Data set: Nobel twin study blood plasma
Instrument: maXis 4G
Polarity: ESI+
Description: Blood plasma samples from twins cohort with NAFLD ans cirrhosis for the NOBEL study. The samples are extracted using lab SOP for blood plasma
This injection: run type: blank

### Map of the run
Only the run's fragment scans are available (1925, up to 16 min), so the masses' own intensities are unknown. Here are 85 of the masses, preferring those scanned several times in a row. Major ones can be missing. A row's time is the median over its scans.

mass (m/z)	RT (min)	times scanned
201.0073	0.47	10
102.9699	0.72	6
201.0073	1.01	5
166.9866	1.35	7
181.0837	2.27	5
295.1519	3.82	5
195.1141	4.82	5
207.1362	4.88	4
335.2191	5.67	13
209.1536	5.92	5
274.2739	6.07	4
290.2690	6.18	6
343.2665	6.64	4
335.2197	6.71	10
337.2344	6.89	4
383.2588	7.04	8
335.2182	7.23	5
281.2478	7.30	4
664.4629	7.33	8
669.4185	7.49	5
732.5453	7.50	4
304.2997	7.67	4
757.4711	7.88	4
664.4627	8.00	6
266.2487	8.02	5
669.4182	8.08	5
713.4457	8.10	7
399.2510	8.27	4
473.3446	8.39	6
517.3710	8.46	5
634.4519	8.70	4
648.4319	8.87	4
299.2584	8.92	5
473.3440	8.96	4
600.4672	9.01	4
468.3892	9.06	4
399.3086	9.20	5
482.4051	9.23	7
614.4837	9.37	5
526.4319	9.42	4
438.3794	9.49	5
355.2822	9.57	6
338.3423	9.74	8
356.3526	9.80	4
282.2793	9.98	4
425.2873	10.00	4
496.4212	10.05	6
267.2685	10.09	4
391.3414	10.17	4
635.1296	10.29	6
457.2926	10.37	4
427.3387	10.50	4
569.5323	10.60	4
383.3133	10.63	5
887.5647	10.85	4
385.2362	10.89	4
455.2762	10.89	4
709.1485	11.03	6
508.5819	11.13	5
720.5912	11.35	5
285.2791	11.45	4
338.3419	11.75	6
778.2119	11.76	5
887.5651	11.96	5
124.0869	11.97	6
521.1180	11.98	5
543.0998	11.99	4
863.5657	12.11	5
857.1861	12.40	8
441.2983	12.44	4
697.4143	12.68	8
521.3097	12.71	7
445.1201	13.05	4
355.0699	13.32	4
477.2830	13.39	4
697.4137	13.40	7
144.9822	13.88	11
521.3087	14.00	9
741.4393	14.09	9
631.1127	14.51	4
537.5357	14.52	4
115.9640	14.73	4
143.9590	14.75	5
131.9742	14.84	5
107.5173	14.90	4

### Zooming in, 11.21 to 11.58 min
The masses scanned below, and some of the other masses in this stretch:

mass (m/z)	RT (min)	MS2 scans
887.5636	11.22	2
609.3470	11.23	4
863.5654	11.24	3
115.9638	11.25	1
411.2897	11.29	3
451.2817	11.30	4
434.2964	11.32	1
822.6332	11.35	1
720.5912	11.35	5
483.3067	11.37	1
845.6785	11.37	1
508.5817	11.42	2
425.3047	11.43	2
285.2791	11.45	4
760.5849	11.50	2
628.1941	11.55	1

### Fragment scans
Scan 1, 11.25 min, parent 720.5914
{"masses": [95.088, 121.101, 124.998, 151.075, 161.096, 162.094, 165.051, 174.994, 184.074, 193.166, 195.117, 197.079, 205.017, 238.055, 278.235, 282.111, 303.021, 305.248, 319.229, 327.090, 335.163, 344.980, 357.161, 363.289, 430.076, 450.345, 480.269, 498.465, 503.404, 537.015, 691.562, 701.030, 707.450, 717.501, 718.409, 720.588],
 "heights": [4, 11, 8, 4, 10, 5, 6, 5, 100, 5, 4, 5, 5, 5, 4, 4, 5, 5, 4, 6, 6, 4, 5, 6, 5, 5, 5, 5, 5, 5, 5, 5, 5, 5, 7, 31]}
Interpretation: Lipid: PC O-32:0 (C40H82NO7P, [M+H]+). Sum composition; the individual chains are not resolved.
Fragment ions: 121.101 C9H13+ | 151.075 C9H11O2+ | 161.096 C11H13O+ | 184.074 C5H15NO4P+ | 195.117 C15H15+ | 305.248 C20H33O2+ | 363.289 C23H39O3+ | 691.562 C39H80O7P+ (loss of CH3N) | 720.588 C40H83NO7P+ (precursor)

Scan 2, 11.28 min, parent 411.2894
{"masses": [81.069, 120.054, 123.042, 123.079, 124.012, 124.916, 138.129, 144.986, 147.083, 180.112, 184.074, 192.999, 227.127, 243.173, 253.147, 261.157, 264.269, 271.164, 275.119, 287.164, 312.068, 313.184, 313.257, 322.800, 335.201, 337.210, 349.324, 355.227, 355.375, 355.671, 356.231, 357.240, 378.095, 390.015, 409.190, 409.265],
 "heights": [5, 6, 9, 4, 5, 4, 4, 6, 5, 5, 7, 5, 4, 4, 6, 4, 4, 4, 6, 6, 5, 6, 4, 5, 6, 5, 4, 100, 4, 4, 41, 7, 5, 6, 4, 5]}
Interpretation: Best ion formula, uncertain: C27H39O3+. Confidence 0.86.
Fragment ions: 81.069 C6H9+ | 243.173 C17H23O+ | 287.164 C18H23O3+ | 355.227 C23H31O3+ (loss of C4H8)

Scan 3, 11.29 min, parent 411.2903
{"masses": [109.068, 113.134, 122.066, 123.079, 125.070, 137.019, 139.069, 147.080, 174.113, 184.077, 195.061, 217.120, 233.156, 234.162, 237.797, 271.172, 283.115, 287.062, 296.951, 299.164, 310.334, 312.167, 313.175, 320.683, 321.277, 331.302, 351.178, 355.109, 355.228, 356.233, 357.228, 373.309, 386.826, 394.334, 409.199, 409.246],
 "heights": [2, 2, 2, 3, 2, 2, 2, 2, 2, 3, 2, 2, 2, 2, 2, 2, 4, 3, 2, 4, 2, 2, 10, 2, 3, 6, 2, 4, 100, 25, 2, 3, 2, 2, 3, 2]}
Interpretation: Best ion formula, uncertain: C27H39O3+. A better scan would help confirm this. Confidence 0.84.
Fragment ions: 355.228 C23H31O3+ (loss of C4H8)

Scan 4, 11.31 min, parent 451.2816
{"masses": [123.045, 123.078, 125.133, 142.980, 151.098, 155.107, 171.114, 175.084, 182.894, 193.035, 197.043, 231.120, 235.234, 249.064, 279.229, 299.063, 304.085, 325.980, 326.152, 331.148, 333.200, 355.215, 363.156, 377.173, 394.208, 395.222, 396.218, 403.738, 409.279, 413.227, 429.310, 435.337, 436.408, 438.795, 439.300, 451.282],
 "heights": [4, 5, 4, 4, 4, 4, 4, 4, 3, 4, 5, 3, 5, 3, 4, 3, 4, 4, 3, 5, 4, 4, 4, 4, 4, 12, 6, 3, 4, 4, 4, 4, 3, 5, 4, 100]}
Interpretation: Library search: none. Formula: undetermined. Small ions: 155.107 C9H15O2+, 123.045 C7H7O2+.

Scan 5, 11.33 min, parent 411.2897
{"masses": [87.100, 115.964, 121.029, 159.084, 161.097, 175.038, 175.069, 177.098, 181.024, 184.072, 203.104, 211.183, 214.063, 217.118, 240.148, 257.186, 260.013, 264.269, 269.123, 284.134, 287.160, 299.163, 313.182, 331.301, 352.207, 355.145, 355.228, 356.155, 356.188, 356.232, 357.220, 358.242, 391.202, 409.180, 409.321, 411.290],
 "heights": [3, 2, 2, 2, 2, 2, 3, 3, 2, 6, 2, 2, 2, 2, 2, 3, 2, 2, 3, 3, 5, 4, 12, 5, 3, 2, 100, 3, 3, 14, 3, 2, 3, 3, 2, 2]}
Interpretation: Best ion formula, uncertain: C27H39O3+. Confidence 0.69.
Fragment ions: 355.228 C23H31O3+ (loss of C4H8) | 411.290 C27H39O3+ (precursor)

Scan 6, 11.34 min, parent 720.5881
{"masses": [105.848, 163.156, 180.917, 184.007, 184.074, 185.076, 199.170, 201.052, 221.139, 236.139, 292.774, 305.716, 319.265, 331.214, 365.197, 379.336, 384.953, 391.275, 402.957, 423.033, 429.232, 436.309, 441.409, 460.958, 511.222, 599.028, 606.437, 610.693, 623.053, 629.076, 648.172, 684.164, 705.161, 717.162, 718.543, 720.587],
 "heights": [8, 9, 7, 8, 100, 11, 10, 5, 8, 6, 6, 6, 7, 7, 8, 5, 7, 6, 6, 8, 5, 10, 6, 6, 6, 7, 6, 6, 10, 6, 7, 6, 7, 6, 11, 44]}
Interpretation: Lipid: PC O-32:0 (C40H82NO7P, [M+H]+). Only the total of carbons and double bonds is known.
Fragment ions: 184.074 C5H15NO4P+ | 199.170 C12H23O2+ | 201.052 C5H14O6P+ | 319.265 C21H35O2+ | 379.336 C28H43+ | 720.587 C40H83NO7P+ (precursor)

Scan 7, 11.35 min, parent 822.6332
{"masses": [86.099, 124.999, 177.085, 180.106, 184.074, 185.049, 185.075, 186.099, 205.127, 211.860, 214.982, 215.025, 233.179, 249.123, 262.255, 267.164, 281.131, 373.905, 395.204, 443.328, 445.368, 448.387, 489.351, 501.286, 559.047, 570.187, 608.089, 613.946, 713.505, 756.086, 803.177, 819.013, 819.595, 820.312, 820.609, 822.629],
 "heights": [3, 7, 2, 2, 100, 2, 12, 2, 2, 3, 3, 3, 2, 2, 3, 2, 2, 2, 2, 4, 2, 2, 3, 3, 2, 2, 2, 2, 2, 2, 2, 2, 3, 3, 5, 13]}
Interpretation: ether phosphatidylcholine; PC O-40:5; C48H88NO7P; [M+H]+. Sum composition; the individual chains are not resolved.
Fragment ions: 124.999 C2H6O4P+ | 184.074 C5H15NO4P+ | 822.629 C48H89NO7P+ (precursor)

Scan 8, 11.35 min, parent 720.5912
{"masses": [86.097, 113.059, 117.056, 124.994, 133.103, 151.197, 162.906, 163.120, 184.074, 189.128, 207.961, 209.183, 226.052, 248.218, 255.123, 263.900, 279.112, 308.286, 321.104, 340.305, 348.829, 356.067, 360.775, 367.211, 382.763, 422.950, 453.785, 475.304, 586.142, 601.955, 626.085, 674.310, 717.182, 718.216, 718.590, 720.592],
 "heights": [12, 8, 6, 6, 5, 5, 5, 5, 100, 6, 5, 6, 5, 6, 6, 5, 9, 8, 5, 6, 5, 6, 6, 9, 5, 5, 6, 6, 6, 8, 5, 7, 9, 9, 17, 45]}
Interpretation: [M+H]+ of PC O-32:0, C40H82NO7P (rule-based lipid annotation). Only the total of carbons and double bonds is known.
Fragment ions: 86.097 C5H12N+ | 113.059 C6H9O2+ | 184.074 C5H15NO4P+ | 189.128 C13H17O+ | 720.592 C40H83NO7P+ (precursor)

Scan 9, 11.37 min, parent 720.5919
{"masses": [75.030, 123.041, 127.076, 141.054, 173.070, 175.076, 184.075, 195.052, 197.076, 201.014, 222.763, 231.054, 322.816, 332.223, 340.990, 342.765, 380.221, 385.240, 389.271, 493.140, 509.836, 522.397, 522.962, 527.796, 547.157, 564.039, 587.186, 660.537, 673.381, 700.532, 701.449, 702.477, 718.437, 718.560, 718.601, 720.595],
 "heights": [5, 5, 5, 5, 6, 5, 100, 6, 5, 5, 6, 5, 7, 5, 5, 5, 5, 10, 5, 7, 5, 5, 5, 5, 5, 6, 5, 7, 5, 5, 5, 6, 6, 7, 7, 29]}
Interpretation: Probably PC O-32:0, C40H82NO7P, as [M+H]+. Confidence 0.74.
Fragment ions: 127.076 C7H11O2+ | 141.054 C7H9O3+ | 175.076 C11H11O2+ | 184.075 C12H10NO+ | 332.223 C20H30NO3+ | 720.595 C40H83NO7P+ (precursor)

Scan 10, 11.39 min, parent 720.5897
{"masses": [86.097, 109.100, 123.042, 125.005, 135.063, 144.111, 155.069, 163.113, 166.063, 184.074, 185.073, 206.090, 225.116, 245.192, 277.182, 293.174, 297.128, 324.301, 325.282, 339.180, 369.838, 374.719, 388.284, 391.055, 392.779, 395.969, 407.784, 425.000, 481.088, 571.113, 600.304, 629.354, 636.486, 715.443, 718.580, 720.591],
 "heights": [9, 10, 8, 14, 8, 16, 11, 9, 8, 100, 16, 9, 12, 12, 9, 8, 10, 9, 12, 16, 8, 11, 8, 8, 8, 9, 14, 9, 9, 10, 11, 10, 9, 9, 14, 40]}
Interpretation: [M+H]+ of PC O-32:0, C40H82NO7P (rule-based lipid annotation).
Fragment ions: 86.097 C5H12N+ | 166.063 C5H13NO3P+ | 184.074 C5H15NO4P+ | 293.174 C17H25O4+ | 388.284 C24H38NO3+ | 720.591 C40H83NO7P+ (precursor)

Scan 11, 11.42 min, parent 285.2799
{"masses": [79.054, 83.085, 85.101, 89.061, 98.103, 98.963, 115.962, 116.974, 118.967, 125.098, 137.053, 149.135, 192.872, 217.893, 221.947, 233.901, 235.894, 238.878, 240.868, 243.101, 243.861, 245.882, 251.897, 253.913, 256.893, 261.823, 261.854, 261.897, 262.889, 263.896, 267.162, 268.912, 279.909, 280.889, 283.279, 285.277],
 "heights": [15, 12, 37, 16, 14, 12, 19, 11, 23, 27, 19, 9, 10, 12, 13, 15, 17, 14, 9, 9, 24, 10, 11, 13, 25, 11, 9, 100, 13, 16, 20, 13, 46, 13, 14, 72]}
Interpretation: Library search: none. Formula: undetermined. Small ions: 85.101 C6H13+, 83.085 C6H11+, 79.054 C6H7+.

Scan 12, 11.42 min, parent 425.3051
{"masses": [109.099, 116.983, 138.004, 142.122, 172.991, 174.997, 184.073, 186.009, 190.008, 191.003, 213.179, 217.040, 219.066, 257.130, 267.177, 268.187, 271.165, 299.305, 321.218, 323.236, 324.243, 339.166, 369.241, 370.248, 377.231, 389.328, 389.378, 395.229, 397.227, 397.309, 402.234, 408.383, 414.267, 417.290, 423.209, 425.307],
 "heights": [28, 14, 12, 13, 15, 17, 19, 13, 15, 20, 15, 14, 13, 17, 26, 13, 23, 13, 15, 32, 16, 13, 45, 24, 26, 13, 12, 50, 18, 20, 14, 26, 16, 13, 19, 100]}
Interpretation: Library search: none. Formula: undetermined. Losses from the precursor: CO to 397.309, HCl to 389.328, C4H8 to 369.241.

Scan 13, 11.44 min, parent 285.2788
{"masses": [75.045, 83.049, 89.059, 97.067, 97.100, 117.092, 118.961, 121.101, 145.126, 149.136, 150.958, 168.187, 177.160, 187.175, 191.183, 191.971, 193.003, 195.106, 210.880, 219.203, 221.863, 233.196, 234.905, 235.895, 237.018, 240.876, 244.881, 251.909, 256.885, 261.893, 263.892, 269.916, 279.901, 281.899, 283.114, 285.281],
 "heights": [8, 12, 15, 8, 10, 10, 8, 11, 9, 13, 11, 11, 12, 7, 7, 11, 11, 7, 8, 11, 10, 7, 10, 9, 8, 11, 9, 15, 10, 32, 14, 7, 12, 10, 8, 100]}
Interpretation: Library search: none. Formula: undetermined. Small ions: 117.092 C6H13O2+, 97.100 C7H13+, 89.059 C4H9O2+, 75.045 C3H7O2+.

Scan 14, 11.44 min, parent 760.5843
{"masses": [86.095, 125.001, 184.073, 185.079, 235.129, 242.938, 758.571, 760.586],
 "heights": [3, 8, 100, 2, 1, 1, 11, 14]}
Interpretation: Fragments are those of a phosphatidylcholine. Mass fits PC 34:1, C42H82NO8P, as [M+H]+. Only the total of carbons and double bonds is known.
Fragment ions: 125.001 C2H6O4P+ | 184.073 C5H15NO4P+ | 760.586 C42H83NO8P+ (precursor)

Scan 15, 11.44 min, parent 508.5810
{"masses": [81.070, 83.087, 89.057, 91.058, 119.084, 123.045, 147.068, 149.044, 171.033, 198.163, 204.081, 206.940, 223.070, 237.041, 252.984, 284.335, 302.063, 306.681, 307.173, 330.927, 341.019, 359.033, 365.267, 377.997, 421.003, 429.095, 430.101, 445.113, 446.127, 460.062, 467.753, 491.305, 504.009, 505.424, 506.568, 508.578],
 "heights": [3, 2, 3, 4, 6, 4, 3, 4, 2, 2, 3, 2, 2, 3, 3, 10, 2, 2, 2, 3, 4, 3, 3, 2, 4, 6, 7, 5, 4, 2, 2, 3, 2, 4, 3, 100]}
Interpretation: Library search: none. Formula: undetermined. Small ions: 123.045 C7H7O2+, 81.070 C6H9+.

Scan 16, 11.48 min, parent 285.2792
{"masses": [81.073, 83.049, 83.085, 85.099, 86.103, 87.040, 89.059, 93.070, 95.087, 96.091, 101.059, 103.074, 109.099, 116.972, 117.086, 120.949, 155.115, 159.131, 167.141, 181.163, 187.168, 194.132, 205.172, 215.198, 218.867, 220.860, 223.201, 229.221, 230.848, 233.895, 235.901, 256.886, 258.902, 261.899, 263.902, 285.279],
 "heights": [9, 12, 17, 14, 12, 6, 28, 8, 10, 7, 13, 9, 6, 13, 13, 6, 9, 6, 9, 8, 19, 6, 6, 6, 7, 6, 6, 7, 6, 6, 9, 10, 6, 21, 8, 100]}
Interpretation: Composition C18H37O2+; not identified further.

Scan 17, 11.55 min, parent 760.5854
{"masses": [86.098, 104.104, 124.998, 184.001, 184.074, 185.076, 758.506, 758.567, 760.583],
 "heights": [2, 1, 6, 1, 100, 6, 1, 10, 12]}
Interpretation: phosphatidylcholine; PC 34:1; C42H82NO8P; [M+H]+.
Fragment ions: 184.074 C5H15NO4P+ | 760.583 C42H83NO8P+ (precursor)

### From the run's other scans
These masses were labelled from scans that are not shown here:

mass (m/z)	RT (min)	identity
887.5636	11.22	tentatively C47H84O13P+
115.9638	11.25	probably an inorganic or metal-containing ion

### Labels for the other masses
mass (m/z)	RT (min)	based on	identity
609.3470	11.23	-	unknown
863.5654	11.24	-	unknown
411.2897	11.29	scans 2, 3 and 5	tentatively C27H39O3+
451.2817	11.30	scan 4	unknown
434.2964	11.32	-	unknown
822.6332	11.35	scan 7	PC O-40:5, C48H88NO7P [M+H]+
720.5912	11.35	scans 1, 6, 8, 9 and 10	PC O-32:0, C40H82NO7P [M+H]+
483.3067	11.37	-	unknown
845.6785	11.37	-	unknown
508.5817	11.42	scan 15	unknown
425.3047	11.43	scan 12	unknown
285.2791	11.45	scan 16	probably C18H37O2+
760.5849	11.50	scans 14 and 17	PC 34:1, C42H82NO8P [M+H]+
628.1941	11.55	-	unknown